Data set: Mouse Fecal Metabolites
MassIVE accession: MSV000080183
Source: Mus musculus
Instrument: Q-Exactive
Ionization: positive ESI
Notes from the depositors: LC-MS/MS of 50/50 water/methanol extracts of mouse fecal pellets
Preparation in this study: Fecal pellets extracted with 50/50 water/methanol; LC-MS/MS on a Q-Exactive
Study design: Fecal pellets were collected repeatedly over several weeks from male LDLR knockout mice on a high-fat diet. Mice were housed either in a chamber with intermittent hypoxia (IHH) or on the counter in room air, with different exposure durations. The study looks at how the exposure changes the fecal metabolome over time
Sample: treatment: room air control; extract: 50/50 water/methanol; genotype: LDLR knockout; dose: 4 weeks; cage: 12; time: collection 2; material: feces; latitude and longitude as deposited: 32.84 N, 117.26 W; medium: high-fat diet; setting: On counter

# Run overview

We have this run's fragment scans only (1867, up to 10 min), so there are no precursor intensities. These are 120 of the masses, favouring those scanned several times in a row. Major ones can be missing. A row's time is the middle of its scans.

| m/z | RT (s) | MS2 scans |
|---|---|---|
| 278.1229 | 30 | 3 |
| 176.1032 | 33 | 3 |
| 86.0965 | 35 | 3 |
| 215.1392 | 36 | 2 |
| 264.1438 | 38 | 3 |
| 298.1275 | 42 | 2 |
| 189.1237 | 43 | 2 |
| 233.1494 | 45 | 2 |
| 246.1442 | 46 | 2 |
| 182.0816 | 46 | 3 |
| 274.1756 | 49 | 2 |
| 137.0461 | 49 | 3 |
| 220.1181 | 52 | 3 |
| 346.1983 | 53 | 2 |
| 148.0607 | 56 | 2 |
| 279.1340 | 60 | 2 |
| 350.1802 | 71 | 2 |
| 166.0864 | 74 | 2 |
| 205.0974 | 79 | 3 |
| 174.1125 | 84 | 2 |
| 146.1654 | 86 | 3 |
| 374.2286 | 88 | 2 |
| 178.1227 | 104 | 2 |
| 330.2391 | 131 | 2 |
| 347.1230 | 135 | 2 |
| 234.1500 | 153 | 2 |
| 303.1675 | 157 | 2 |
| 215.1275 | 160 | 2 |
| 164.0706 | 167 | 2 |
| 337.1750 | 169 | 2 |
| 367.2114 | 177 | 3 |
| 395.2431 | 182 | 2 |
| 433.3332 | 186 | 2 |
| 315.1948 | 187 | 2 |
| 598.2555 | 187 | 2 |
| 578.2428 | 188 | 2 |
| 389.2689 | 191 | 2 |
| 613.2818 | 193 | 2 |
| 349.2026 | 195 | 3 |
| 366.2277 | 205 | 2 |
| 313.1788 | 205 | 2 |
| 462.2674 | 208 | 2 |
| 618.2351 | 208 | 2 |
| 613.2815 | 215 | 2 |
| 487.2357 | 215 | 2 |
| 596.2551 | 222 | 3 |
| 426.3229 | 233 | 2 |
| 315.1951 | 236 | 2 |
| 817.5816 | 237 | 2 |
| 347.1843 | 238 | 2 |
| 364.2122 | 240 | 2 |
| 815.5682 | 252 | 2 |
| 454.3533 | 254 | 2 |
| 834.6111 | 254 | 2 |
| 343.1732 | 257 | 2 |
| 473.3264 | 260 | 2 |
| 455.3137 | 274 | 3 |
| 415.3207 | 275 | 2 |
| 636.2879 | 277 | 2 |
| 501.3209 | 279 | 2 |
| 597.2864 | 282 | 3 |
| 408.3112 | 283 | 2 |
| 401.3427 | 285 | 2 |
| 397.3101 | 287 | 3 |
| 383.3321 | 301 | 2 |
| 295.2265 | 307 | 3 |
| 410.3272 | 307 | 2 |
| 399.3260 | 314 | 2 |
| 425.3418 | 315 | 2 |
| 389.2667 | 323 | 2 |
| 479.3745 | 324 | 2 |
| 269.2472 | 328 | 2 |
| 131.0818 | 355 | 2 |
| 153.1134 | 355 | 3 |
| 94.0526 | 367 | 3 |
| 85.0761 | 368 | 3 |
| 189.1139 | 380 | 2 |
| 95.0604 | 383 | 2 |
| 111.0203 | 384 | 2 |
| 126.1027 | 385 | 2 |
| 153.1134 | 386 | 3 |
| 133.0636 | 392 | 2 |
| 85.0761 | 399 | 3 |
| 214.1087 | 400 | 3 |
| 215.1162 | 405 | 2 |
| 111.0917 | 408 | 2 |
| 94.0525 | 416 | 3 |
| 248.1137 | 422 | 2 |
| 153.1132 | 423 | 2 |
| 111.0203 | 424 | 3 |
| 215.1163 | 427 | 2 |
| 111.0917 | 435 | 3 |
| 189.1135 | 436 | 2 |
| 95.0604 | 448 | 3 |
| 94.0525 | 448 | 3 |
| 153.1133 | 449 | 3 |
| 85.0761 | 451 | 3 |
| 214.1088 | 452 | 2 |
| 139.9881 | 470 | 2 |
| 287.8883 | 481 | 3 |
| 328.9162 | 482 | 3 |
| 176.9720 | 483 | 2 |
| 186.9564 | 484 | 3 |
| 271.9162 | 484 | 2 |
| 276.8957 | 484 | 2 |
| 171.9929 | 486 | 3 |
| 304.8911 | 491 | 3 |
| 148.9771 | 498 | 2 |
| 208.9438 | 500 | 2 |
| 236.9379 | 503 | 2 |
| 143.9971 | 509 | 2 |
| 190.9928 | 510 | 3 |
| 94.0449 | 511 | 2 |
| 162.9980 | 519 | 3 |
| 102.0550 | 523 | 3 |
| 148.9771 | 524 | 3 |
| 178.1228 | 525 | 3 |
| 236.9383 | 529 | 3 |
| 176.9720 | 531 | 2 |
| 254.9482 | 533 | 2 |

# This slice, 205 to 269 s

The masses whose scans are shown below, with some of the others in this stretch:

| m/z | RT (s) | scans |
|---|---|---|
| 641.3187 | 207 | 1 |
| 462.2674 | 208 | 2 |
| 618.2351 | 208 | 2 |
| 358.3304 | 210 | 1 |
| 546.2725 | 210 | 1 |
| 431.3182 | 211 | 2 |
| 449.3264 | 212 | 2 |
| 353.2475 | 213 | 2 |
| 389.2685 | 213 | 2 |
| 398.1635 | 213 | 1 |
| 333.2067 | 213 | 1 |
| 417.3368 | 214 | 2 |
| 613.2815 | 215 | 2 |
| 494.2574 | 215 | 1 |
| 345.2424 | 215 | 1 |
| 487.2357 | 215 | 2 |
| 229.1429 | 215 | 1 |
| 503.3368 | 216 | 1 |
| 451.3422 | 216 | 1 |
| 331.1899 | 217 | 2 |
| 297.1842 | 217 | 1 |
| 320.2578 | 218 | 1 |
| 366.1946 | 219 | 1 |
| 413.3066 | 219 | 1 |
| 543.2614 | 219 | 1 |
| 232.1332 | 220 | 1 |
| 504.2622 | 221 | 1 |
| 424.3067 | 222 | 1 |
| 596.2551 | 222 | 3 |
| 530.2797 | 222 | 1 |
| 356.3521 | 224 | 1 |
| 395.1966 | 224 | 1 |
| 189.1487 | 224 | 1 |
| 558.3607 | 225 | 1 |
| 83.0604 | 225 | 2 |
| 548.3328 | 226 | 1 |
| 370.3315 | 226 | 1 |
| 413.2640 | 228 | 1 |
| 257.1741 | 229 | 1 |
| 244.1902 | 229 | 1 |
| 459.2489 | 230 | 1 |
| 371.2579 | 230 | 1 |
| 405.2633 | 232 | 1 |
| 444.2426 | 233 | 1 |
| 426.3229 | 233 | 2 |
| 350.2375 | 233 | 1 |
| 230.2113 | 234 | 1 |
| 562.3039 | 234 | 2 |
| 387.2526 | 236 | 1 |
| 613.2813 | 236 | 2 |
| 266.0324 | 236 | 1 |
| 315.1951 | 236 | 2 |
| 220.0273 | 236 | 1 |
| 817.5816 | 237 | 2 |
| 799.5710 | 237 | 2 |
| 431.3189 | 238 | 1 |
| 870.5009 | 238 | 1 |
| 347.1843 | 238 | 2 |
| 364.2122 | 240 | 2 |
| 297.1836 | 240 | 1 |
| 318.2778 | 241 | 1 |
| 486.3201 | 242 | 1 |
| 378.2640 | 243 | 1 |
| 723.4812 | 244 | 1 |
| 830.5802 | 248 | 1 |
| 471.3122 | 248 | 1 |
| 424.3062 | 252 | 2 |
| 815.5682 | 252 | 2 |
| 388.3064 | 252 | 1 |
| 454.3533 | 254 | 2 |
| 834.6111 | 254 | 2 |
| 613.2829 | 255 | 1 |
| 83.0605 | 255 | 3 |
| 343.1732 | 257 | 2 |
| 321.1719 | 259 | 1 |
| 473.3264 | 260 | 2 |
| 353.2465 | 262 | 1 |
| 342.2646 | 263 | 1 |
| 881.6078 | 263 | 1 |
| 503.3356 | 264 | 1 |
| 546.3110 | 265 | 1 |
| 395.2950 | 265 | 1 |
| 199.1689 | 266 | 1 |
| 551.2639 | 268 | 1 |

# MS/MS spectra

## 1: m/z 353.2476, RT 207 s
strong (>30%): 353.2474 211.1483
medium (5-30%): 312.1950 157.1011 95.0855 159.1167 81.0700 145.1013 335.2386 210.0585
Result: Composition C24H33O2+; not identified further. May be an in-source fragment. Confidence 0.97.
Assigned peaks:
  81.0700: C6H9+
  95.0855: C7H11+
  145.1013: C11H13+
  157.1011: C12H13+
  159.1167: C12H15+
  211.1483: C16H19+
  335.2386: C24H31O+ loss of H2O
  353.2474: precursor

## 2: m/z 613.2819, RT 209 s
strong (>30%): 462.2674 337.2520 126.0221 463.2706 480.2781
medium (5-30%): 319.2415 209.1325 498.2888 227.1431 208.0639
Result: Tentatively 3-Sulfocholyltaurine, CC(CCC(=O)NCCS(=O)(=O)O)C1CCC2C3C(O)CC4CC(OS(=O)(=O)O)CCC4(C)C3CC(O)C12C or a related isomer (C26H45NO10S2, [M+NH4]+). Confidence 0.52. Likely class: Steroids and steroid derivatives.
Assigned peaks:
  126.0221: C2H8NO3S+
  208.0639: C7H14NO4S+
  227.1431: C16H19O+
  462.2674: C22H40NO9+
  498.2888: C23H48NO6S2+
Chance of each structure for C26H45NO10S2 [M+NH4]+:
  3-Sulfocholyltaurine, CC(CCC(=O)NCCS(=O)(=O)O)C1CCC2C3C(O)CC4CC(OS(=O)(=O)O)CCC4(C)C3CC(O)C12C: 0.28
  CC(CCC(=O)NCCS(=O)(=O)O)C1CCC2C3C(OS(=O)(=O)O)CC4CC(O)CCC4(C)C3CC(O)C12C: 0.14
  CC(CCC(=O)NCCS(=O)(=O)O)C1CCC2C3C(O)CC4CC(O)CCC4(C)C3CC(OS(=O)(=O)O)C12C (in silico): 0.03
  not listed: 0.55

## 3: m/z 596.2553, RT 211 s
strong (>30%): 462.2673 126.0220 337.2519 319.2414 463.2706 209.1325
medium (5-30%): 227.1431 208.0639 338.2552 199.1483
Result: Tentatively 3-Sulfocholyltaurine, CC(CCC(=O)NCCS(=O)(=O)O)C1CCC2C3C(O)CC4CC(OS(=O)(=O)O)CCC4(C)C3CC(O)C12C or a related isomer (C26H45NO10S2, [M+H]+). Confidence 0.52. Likely class: Steroids and steroid derivatives.
Assigned peaks:
  126.0220: C2H8NO3S+
  199.1483: C15H19+
  208.0639: C7H14NO4S+
  209.1325: C16H17+
  227.1431: C16H19O+
  319.2414: C24H31+
  337.2519: C24H33O+
  462.2673: C22H40NO9+
Chance of each structure for C26H45NO10S2 [M+H]+:
  3-Sulfocholyltaurine, CC(CCC(=O)NCCS(=O)(=O)O)C1CCC2C3C(O)CC4CC(OS(=O)(=O)O)CCC4(C)C3CC(O)C12C: 0.40
  CC(CCC(=O)NCCS(=O)(=O)O)C1CCC2C3C(OS(=O)(=O)O)CC4CC(O)CCC4(C)C3CC(O)C12C: 0.13
  CC(CCC(=O)NCCS(=O)(=O)O)C1CCC2C3C(OS(=O)(=O)O)C(O)C4CC(O)CCC4(C)C3CCC12C: 0.06
  not listed: 0.41

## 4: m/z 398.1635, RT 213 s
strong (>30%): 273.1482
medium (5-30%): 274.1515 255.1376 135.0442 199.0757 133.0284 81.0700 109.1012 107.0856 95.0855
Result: Composition C19H28NO6S+; not identified further. Confidence 0.91.
Assigned peaks:
  81.0700: C6H9+
  95.0855: C7H11+
  107.0856: C8H11+
  109.1012: C8H13+
  133.0284: C8H5O2+
  135.0442: C8H7O2+
  199.0757: C13H11O2+
  255.1376: C17H19O2+
  273.1482: C17H21O3+

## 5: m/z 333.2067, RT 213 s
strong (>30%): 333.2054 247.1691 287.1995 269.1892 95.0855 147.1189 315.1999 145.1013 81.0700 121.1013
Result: Composition C20H29O4+; not identified further. Confidence 1.00.
Assigned peaks:
  81.0700: C6H9+
  95.0855: C7H11+
  121.1013: C9H13+
  145.1013: C11H13+
  247.1691: C16H23O2+ loss of C4H6O2
  269.1892: C19H25O+ loss of CH2O2 + H2O
  287.1995: C19H27O2+ loss of CH2O2
  333.2054: precursor

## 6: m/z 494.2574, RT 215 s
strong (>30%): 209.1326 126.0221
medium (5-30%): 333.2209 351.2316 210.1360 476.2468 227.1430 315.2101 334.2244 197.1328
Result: Level 3: related to the [M+H]+ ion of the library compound, CC(CCC(=O)NCCS(=O)(=O)O)C1CCC2C3C=CC4CC(=O)CCC4(C)C3CC(O)C12C, with -H2 (-2.0157 Da). That gives C26H39NO6S ([M+H]+). Suggests two fewer hydrogens (one more ring or double bond). The link is tentative.
Assigned peaks:
  126.0221: C2H8NO3S+
  197.1328: C15H17+
  209.1326: C16H17+
  227.1430: C16H19O+
  315.2101: C24H27+
  333.2209: C24H29O+
  351.2316: C24H31O2+
  476.2468: C26H38NO5S+ loss of H2O

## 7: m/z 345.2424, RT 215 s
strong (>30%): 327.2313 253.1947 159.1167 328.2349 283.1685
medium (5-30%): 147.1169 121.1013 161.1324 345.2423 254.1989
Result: Composition C22H33O3+; not identified further. Confidence 1.00.
Assigned peaks:
  121.1013: C9H13+
  147.1169: C11H15+
  159.1167: C12H15+
  161.1324: C12H17+
  253.1947: C19H25+ loss of C3H8O3
  283.1685: C19H23O2+
  327.2313: C22H31O2+ loss of H2O
  345.2423: precursor
Chance of each structure:
  Dinorhyocholic acid, CC(C(=O)O)C1CCC2C3C(O)C(O)C4CC(O)CCC4(C)C3CCC12C as [M+H-2H2O]+: 0.17
  CC1C(=O)OC2CC3C4CCC5CC6OC6CC5(C)C4CCC3(C)C21 as [M+H]+: 0.09
  CC1C(=O)OC2CC3C4CCC5CC(O)C(O)CC5(C)C4CCC3(C)C21 as [M+H-H2O]+: 0.07
  CC(C(=O)O)C1CCC2C3CC(=O)C45CC4CCC5(C)C3CCC12C as [M+H]+: 0.04
  CC1C(=O)OC2CC3C4CCC5CC(=O)CCC5(C)C4CCC3(C)C21 as [M+H]+: 0.04
  not listed: 0.59

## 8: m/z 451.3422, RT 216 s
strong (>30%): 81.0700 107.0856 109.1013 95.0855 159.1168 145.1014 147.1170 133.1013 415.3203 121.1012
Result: Composition C27H47O5+; not identified further. Confidence 1.00. Likely class: Steroids and steroid derivatives.
Assigned peaks:
  81.0700: C6H9+
  95.0855: C7H11+
  107.0856: C8H11+
  109.1013: C8H13+
  121.1012: C9H13+
  133.1013: C10H13+
  145.1014: C11H13+
  147.1170: C11H15+
  159.1168: C12H15+
  415.3203: C27H43O3+ loss of 2 H2O

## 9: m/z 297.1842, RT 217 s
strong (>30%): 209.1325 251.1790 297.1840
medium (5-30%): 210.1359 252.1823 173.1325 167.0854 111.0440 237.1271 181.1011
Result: C20H25O2+; most likely C20H24O2 as [M+H]+. No structure assigned. Confidence 0.95.
Assigned peaks:
  111.0440: C6H7O2+
  167.0854: C13H11+
  173.1325: C13H17+
  181.1011: C14H13+
  209.1325: C16H17+ loss of C4H8O2
  237.1271: C17H17O+ loss of C3H8O
  251.1790: C19H23+ loss of CH2O2
  297.1840: precursor
Chance of each structure for C20H24O2 [M+H]+:
  CC(C)c1ccc2c(c1)CCC1C3=C(CCC21C)C(=O)OC3: 0.44
  not listed: 0.56

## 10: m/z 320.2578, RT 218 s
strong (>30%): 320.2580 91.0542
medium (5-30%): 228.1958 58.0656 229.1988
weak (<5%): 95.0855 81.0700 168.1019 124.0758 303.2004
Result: C20H34NO2+; most likely C20H34NO2 as [M]+. No structure assigned. Confidence 0.93.
Assigned peaks:
  58.0656: C3H8N+
  81.0700: C6H9+
  91.0542: C7H7+
  95.0855: C7H11+
  124.0758: C7H10NO+
  168.1019: C9H14NO2+
  228.1958: C13H26NO2+ loss of C7H8
  320.2580: precursor
Chance of each structure for C20H34NO2 [M]+:
  C[N+](C)(CCCCCCCCCCC(=O)O)Cc1ccccc1 (in silico): 0.17
  not listed: 0.83

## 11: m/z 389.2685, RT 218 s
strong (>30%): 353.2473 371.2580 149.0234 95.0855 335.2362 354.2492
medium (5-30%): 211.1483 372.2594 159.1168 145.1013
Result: Composition C24H37O4+; not identified further. Confidence 1.00. Likely class: Steroids and steroid derivatives.
Assigned peaks:
  95.0855: C7H11+
  145.1013: C11H13+
  149.0234: C8H5O3+
  159.1168: C12H15+
  211.1483: C16H19+
  335.2362: C24H31O+ loss of 3 H2O
  353.2473: C24H33O2+ loss of 2 H2O
  371.2580: C24H35O3+ loss of H2O

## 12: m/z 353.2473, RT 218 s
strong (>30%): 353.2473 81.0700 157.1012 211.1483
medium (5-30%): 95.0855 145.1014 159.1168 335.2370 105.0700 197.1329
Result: Tentative composition C24H33O2+. Confidence 0.81. Likely class: Steroids and steroid derivatives.
Assigned peaks:
  81.0700: C6H9+
  95.0855: C7H11+
  105.0700: C8H9+
  145.1014: C11H13+
  157.1012: C12H13+
  159.1168: C12H15+
  197.1329: C15H17+
  211.1483: C16H19+
  335.2370: C24H31O+ loss of H2O
  353.2473: precursor

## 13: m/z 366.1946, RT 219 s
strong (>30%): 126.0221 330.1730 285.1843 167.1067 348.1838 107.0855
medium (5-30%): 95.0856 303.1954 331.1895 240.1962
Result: C16H32NO6S+; most likely C16H31NO6S as [M+H]+. No structure assigned. Confidence 0.97.
Assigned peaks:
  95.0856: C7H11+
  107.0855: C8H11+
  126.0221: C2H8NO3S+
  167.1067: C10H15O2+
  240.1962: C14H26NO2+
  330.1730: C16H28NO4S+ loss of 2 H2O
  348.1838: C16H30NO5S+ loss of H2O
Chance of each structure for C16H31NO6S [M+H]+:
  O=C(O)CCCCCCCCCCCCC(=O)NCCS(=O)(=O)O (in silico): 0.18
  not listed: 0.82

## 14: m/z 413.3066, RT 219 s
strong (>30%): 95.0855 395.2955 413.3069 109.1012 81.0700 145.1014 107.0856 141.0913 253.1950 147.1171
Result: Level 3: related to the [M+H-H2O]+ ion of 9-acetyl-17-hydroxy-10,14-dimethyl-20-oxahexacyclo[11.9.0.0<2,10>.0<4,9>.0<14, 19>.0<19,21>]docosane, CC(=O)C12CCCCC1CC1C3CC4OC45CC(O)CCC5(C)C3CCC12C, with +C2H4O (+44.0262 Da). Ion formula C27H41O3+. The link is tentative.
Assigned peaks:
  81.0700: C6H9+
  95.0855: C7H11+
  107.0856: C8H11+
  109.1012: C8H13+
  145.1014: C11H13+
  147.1171: C11H15+
  395.2955: C27H39O2+ loss of H2O
  413.3069: precursor

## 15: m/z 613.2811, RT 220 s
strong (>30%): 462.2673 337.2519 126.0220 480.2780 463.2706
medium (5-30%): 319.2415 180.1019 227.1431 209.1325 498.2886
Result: Tentatively 3-Sulfocholyltaurine, CC(CCC(=O)NCCS(=O)(=O)O)C1CCC2C3C(O)CC4CC(OS(=O)(=O)O)CCC4(C)C3CC(O)C12C or a related isomer (C26H45NO10S2, [M+NH4]+). Confidence 0.52. Likely class: Steroids and steroid derivatives.
Assigned peaks:
  126.0220: C2H8NO3S+
  180.1019: C10H14NO2+
  227.1431: C16H19O+
  462.2673: C22H40NO9+
  498.2886: C23H48NO6S2+
Chance of each structure for C26H45NO10S2 [M+NH4]+:
  3-Sulfocholyltaurine, CC(CCC(=O)NCCS(=O)(=O)O)C1CCC2C3C(O)CC4CC(OS(=O)(=O)O)CCC4(C)C3CC(O)C12C: 0.28
  CC(CCC(=O)NCCS(=O)(=O)O)C1CCC2C3C(OS(=O)(=O)O)CC4CC(O)CCC4(C)C3CC(O)C12C: 0.14
  CC(CCC(=O)NCCS(=O)(=O)O)C1CCC2C3C(O)CC4CC(O)CCC4(C)C3CC(OS(=O)(=O)O)C12C (in silico): 0.03
  not listed: 0.55

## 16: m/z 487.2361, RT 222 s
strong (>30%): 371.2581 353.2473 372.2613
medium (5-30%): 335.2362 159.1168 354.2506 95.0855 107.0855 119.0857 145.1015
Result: Tentative composition C24H39O8S+.

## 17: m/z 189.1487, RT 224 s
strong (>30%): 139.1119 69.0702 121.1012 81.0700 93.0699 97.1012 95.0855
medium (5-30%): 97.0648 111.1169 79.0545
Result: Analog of 10-Methoxy-10-oxodecanoic acid (COC(=O)CCCCCCCCC(=O)O); mass difference -27.9949, -CO. Likely C10H20O3, observed as [M+H]+. The scaffold is a hypothesis.
Assigned peaks:
  69.0702: C5H9+
  79.0545: C6H7+
  81.0700: C6H9+
  93.0699: C7H9+
  95.0855: C7H11+
  97.0648: C6H9O+
  97.1012: C7H13+ loss of C3H8O3
  111.1169: C8H15+ loss of C2H6O3
  121.1012: C9H13+
  139.1119: C9H15O+

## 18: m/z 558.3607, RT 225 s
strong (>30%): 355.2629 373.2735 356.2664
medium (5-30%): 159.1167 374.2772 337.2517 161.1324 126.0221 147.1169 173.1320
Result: C29H52NO9+; most likely C29H48O9 as [M+NH4]+. No structure assigned. Much of the strong signal is not assigned to this ion.

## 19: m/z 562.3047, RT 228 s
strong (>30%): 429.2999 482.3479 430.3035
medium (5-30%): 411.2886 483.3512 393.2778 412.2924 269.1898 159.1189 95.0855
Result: Composition C27H48NO9S+; not identified further. A better scan would help confirm this.

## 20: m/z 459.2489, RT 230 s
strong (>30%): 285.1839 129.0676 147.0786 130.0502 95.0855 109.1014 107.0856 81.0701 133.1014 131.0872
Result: Tentative composition C25H35N2O6+. Confidence 0.69.
Assigned peaks:
  81.0701: C6H9+
  95.0855: C7H11+
  107.0856: C8H11+
  109.1014: C8H13+
  130.0502: C5H8NO3+
  133.1014: C10H13+
  285.1839: C19H25O2+

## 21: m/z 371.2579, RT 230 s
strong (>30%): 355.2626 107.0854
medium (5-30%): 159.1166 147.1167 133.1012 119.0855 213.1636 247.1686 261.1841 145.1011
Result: Composition C24H35O3+; not identified further. Confidence 1.00. Likely class: Steroids and steroid derivatives.
Assigned peaks:
  107.0854: C8H11+
  119.0855: C9H11+
  133.1012: C10H13+
  145.1011: C11H13+
  147.1167: C11H15+
  159.1166: C12H15+
  213.1636: C16H21+
  247.1686: C16H23O2+
  261.1841: C17H25O2+

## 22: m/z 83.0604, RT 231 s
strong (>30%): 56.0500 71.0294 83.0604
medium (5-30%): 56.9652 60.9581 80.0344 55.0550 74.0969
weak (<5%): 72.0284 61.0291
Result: Composition C4H7N2+; not identified further. A better scan would help confirm this.

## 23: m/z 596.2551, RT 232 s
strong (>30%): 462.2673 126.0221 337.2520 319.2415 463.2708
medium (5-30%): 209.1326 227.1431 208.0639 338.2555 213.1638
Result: Tentatively 3-Sulfocholyltaurine, CC(CCC(=O)NCCS(=O)(=O)O)C1CCC2C3C(O)CC4CC(OS(=O)(=O)O)CCC4(C)C3CC(O)C12C or a related isomer (C26H45NO10S2, [M+H]+). Confidence 0.52. Likely class: Steroids and steroid derivatives.
Assigned peaks:
  126.0221: C2H8NO3S+
  208.0639: C7H14NO4S+
  209.1326: C16H17+
  213.1638: C16H21+
  227.1431: C16H19O+
  319.2415: C24H31+
  337.2520: C24H33O+
  462.2673: C22H40NO9+
Chance of each structure for C26H45NO10S2 [M+H]+:
  3-Sulfocholyltaurine, CC(CCC(=O)NCCS(=O)(=O)O)C1CCC2C3C(O)CC4CC(OS(=O)(=O)O)CCC4(C)C3CC(O)C12C: 0.40
  CC(CCC(=O)NCCS(=O)(=O)O)C1CCC2C3C(OS(=O)(=O)O)CC4CC(O)CCC4(C)C3CC(O)C12C: 0.13
  CC(CCC(=O)NCCS(=O)(=O)O)C1CCC2C3C(OS(=O)(=O)O)C(O)C4CC(O)CCC4(C)C3CCC12C: 0.06
  not listed: 0.41

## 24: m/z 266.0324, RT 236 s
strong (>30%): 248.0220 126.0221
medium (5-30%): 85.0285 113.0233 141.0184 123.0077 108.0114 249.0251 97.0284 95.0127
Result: Composition C8H12NO7S+; not identified further. Confidence 0.99.
Assigned peaks:
  85.0285: C4H5O2+
  95.0127: C5H3O2+
  97.0284: C5H5O2+
  108.0114: C2H6NO2S+
  113.0233: C5H5O3+
  126.0221: C2H8NO3S+
  141.0184: C6H5O4+
  248.0220: C8H10NO6S+ loss of H2O

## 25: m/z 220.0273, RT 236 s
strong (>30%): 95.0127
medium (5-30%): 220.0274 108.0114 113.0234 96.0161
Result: C7H10NO5S+; most likely C7H9NO5S as [M+H]+. No structure assigned. Confidence 0.98. Likely class: Furans.
Assigned peaks:
  95.0127: C5H3O2+
  108.0114: C2H6NO2S+
  113.0234: C5H5O3+
  220.0274: precursor
Chance of each structure for C7H9NO5S [M+H]+:
  O=C(NCCS(=O)(=O)O)c1ccco1 (in silico): 0.22
  not listed: 0.78

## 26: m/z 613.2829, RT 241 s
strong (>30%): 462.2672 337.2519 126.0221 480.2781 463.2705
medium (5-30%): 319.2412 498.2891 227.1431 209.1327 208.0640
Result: Tentatively 3-Sulfocholyltaurine, CC(CCC(=O)NCCS(=O)(=O)O)C1CCC2C3C(O)CC4CC(OS(=O)(=O)O)CCC4(C)C3CC(O)C12C or a related isomer (C26H45NO10S2, [M+NH4]+). Confidence 0.52. Likely class: Steroids and steroid derivatives.
Assigned peaks:
  126.0221: C2H8NO3S+
  208.0640: C7H14NO4S+
  227.1431: C16H19O+
  462.2672: C22H40NO9+
  498.2891: C23H48NO6S2+
Chance of each structure for C26H45NO10S2 [M+NH4]+:
  3-Sulfocholyltaurine, CC(CCC(=O)NCCS(=O)(=O)O)C1CCC2C3C(O)CC4CC(OS(=O)(=O)O)CCC4(C)C3CC(O)C12C: 0.28
  CC(CCC(=O)NCCS(=O)(=O)O)C1CCC2C3C(OS(=O)(=O)O)CC4CC(O)CCC4(C)C3CC(O)C12C: 0.14
  CC(CCC(=O)NCCS(=O)(=O)O)C1CCC2C3C(O)CC4CC(O)CCC4(C)C3CC(OS(=O)(=O)O)C12C (in silico): 0.03
  not listed: 0.55

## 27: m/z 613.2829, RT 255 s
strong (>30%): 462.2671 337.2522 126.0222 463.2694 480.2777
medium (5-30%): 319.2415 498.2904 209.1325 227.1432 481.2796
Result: Tentatively 3-Sulfocholyltaurine, CC(CCC(=O)NCCS(=O)(=O)O)C1CCC2C3C(O)CC4CC(OS(=O)(=O)O)CCC4(C)C3CC(O)C12C or a related isomer (C26H45NO10S2, [M+NH4]+). Confidence 0.52. Likely class: Steroids and steroid derivatives.
Assigned peaks:
  126.0222: C2H8NO3S+
  227.1432: C16H19O+
  462.2671: C22H40NO9+
  480.2777: C22H42NO10+
  498.2904: C23H48NO6S2+
Chance of each structure for C26H45NO10S2 [M+NH4]+:
  3-Sulfocholyltaurine, CC(CCC(=O)NCCS(=O)(=O)O)C1CCC2C3C(O)CC4CC(OS(=O)(=O)O)CCC4(C)C3CC(O)C12C: 0.28
  CC(CCC(=O)NCCS(=O)(=O)O)C1CCC2C3C(OS(=O)(=O)O)CC4CC(O)CCC4(C)C3CC(O)C12C: 0.14
  CC(CCC(=O)NCCS(=O)(=O)O)C1CCC2C3C(O)CC4CC(O)CCC4(C)C3CC(OS(=O)(=O)O)C12C (in silico): 0.03
  not listed: 0.55

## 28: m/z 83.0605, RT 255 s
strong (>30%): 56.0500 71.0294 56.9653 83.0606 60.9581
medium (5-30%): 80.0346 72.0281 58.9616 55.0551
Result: Composition C4H7N2+; not identified further. A better scan would help confirm this. Much of the strong signal is not assigned to this ion.

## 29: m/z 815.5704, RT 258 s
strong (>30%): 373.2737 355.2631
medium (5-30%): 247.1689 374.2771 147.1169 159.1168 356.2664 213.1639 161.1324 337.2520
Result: Low-mass fragments fit 161.1324 C12H17+, 159.1168 C12H15+, 147.1169 C11H15+.

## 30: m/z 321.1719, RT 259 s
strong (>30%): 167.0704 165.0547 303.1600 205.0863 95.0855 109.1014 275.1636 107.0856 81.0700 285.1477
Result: Composition C18H25O5+; not identified further. Confidence 0.93.
Assigned peaks:
  81.0700: C6H9+
  95.0855: C7H11+
  107.0856: C8H11+
  109.1014: C8H13+
  165.0547: C9H9O3+
  167.0704: C9H11O3+
  205.0863: C12H13O3+
  275.1636: C17H23O3+ loss of CH2O2
  285.1477: C18H21O3+ loss of 2 H2O
  303.1600: C18H23O4+ loss of H2O

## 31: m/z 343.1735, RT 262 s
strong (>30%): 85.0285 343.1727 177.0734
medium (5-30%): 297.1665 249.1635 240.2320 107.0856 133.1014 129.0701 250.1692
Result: Tentative composition C21H27O2S+. Confidence 0.53.
Assigned peaks:
  85.0285: C4H5O2+
  107.0856: C8H11+
  129.0701: C10H9+
  133.1014: C10H13+
  177.0734: C11H13S+
  249.1635: C19H21+ loss of C2H6O2S
  297.1665: C20H25S+ loss of CH2O2
  343.1727: precursor

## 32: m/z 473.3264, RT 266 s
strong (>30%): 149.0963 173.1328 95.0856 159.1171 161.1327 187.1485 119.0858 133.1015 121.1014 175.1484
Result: Level 3: related to the [M+H-H2O]+ ion of Asiatic Acid, CC1CCC2(C(=O)O)CCC3(C)C(=CCC4C5(C)CC(O)C(O)C(C)(CO)C5CCC43C)C2C1C, with +O -CH2 (+1.9793 Da). That gives C29H45O5+. Treat the relationship as a lead only.
Assigned peaks:
  95.0856: C7H11+
  119.0858: C9H11+
  121.1014: C9H13+
  133.1015: C10H13+
  149.0963: C10H13O+
  159.1171: C12H15+
  161.1327: C12H17+
  173.1328: C13H17+
  175.1484: C13H19+
  187.1485: C14H19+

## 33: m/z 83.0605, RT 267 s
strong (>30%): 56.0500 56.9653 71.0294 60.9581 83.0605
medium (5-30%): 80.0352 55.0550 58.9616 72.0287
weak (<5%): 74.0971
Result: Composition C4H7N2+; not identified further. A better scan would help confirm this.

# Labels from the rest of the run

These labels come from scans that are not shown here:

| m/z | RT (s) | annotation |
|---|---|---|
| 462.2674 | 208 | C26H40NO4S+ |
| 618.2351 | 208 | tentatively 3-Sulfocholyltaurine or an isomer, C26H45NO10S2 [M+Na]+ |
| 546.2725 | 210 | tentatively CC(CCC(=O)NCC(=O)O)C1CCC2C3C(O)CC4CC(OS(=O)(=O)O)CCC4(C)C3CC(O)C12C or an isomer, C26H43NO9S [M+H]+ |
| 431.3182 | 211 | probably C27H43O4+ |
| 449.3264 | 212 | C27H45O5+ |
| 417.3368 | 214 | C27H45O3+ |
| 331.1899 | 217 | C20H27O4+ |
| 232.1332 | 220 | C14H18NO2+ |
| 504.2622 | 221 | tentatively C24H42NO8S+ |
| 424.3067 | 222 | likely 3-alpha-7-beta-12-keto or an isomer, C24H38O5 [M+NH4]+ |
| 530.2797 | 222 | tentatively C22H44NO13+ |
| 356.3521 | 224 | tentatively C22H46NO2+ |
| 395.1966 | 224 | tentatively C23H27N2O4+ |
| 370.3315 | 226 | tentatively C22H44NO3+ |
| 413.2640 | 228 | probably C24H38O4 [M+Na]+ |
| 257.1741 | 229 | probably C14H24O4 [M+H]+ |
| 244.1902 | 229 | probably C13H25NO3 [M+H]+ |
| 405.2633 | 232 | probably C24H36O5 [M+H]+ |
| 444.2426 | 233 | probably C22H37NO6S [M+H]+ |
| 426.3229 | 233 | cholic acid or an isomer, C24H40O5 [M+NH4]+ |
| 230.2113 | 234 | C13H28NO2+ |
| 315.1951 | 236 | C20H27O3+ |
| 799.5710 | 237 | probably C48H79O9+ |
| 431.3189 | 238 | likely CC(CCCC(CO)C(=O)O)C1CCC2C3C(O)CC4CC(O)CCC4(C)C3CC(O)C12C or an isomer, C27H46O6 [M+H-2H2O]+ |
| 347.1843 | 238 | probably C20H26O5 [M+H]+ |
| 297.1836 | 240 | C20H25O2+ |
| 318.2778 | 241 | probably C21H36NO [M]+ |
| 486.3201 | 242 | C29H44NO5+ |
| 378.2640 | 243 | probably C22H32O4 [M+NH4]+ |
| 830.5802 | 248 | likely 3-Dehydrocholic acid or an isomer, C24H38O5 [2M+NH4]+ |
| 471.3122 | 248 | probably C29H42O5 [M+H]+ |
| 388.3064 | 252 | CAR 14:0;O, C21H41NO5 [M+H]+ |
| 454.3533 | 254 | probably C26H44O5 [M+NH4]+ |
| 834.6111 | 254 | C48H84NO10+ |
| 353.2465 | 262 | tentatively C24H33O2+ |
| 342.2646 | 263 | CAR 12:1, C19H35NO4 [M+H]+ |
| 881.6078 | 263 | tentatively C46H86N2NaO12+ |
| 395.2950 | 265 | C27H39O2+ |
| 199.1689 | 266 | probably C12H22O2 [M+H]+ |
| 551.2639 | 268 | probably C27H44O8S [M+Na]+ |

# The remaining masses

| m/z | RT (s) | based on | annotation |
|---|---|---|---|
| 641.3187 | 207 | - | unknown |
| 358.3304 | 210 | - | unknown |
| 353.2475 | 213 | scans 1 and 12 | C24H33O2+ |
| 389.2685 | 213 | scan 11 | C24H37O4+ |
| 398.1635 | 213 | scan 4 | C19H28NO6S+ |
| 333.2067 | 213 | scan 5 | C20H29O4+ |
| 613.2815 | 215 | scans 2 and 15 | tentatively 3-Sulfocholyltaurine or an isomer, C26H45NO10S2 [M+NH4]+ |
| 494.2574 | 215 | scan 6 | probably C26H39NO6S [M+H]+ |
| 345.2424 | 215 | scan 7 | C22H33O3+ |
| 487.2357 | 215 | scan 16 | tentatively C24H39O8S+ |
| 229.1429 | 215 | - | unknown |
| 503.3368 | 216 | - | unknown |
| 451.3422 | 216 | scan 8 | C27H47O5+ |
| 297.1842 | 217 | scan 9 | probably C20H24O2 [M+H]+ |
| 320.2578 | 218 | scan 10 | probably C20H34NO2 [M]+ |
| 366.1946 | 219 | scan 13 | probably C16H31NO6S [M+H]+ |
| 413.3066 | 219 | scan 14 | C27H41O3+ |
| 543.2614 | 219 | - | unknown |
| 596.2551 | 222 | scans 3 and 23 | tentatively 3-Sulfocholyltaurine or an isomer, C26H45NO10S2 [M+H]+ |
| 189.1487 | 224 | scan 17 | probably C10H20O3 [M+H]+ |
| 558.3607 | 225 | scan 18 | probably C29H48O9 [M+NH4]+ (the spectrum may be mixed) |
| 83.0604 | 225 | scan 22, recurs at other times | probably C4H7N2+ (perhaps background, or a peak's tail) |
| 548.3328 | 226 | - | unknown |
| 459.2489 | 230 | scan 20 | tentatively C25H35N2O6+ |
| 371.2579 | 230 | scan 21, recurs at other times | C24H35O3+ (perhaps background, or a peak's tail) |
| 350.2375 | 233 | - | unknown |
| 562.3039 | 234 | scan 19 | probably C27H48NO9S+ |
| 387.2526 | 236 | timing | probably [M+H-H2O]+ of the molecule that gives 405.2633 (C24H36O5) |
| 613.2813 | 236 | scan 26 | tentatively 3-Sulfocholyltaurine or an isomer, C26H45NO10S2 [M+NH4]+ |
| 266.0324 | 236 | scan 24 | C8H12NO7S+ |
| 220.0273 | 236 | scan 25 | probably C7H9NO5S [M+H]+ |
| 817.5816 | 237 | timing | probably [2M+H]+ of the molecule that gives 426.3229 (cholic acid or an isomer) |
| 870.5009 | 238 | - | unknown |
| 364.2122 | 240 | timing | probably [M+NH4]+ of the molecule that gives 347.1843 (C20H26O5) |
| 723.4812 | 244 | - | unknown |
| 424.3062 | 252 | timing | probably [M+NH4]+ of the molecule that gives 830.5802 (likely 3-Dehydrocholic acid or an isomer) |
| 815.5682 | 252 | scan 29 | unknown |
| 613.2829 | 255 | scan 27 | tentatively 3-Sulfocholyltaurine or an isomer, C26H45NO10S2 [M+NH4]+ |
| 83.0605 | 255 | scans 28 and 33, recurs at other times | probably C4H7N2+ (the spectrum may be mixed) (perhaps background, or a peak's tail) |
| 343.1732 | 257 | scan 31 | tentatively C21H27O2S+ |
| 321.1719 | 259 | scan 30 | C18H25O5+ |
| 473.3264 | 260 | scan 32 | C29H45O5+ |
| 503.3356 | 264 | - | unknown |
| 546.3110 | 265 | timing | probably [M+NH4]+ of the molecule that gives 551.2639 (C27H44O8S) |

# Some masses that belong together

- At 232 s, 2 masses probably come from one molecule, C24H36O5: 405.2633 [M+H]+ and 387.2526 [M+H-H2O]+.
- At 233 s, 2 masses probably come from one molecule, cholic acid or an isomer (C24H40O5): 426.3229 [M+NH4]+ and 817.5816 [2M+H]+.
- At 238 s, 2 masses probably come from one molecule, C20H26O5: 347.1843 [M+H]+ and 364.2122 [M+NH4]+.
- At 248 s, 2 masses probably come from one molecule, likely 3-Dehydrocholic acid or an isomer (C24H38O5): 830.5802 [2M+NH4]+ and 424.3062 [M+NH4]+.
- At 268 s, 2 masses probably come from one molecule, C27H44O8S: 551.2639 [M+Na]+ and 546.3110 [M+NH4]+.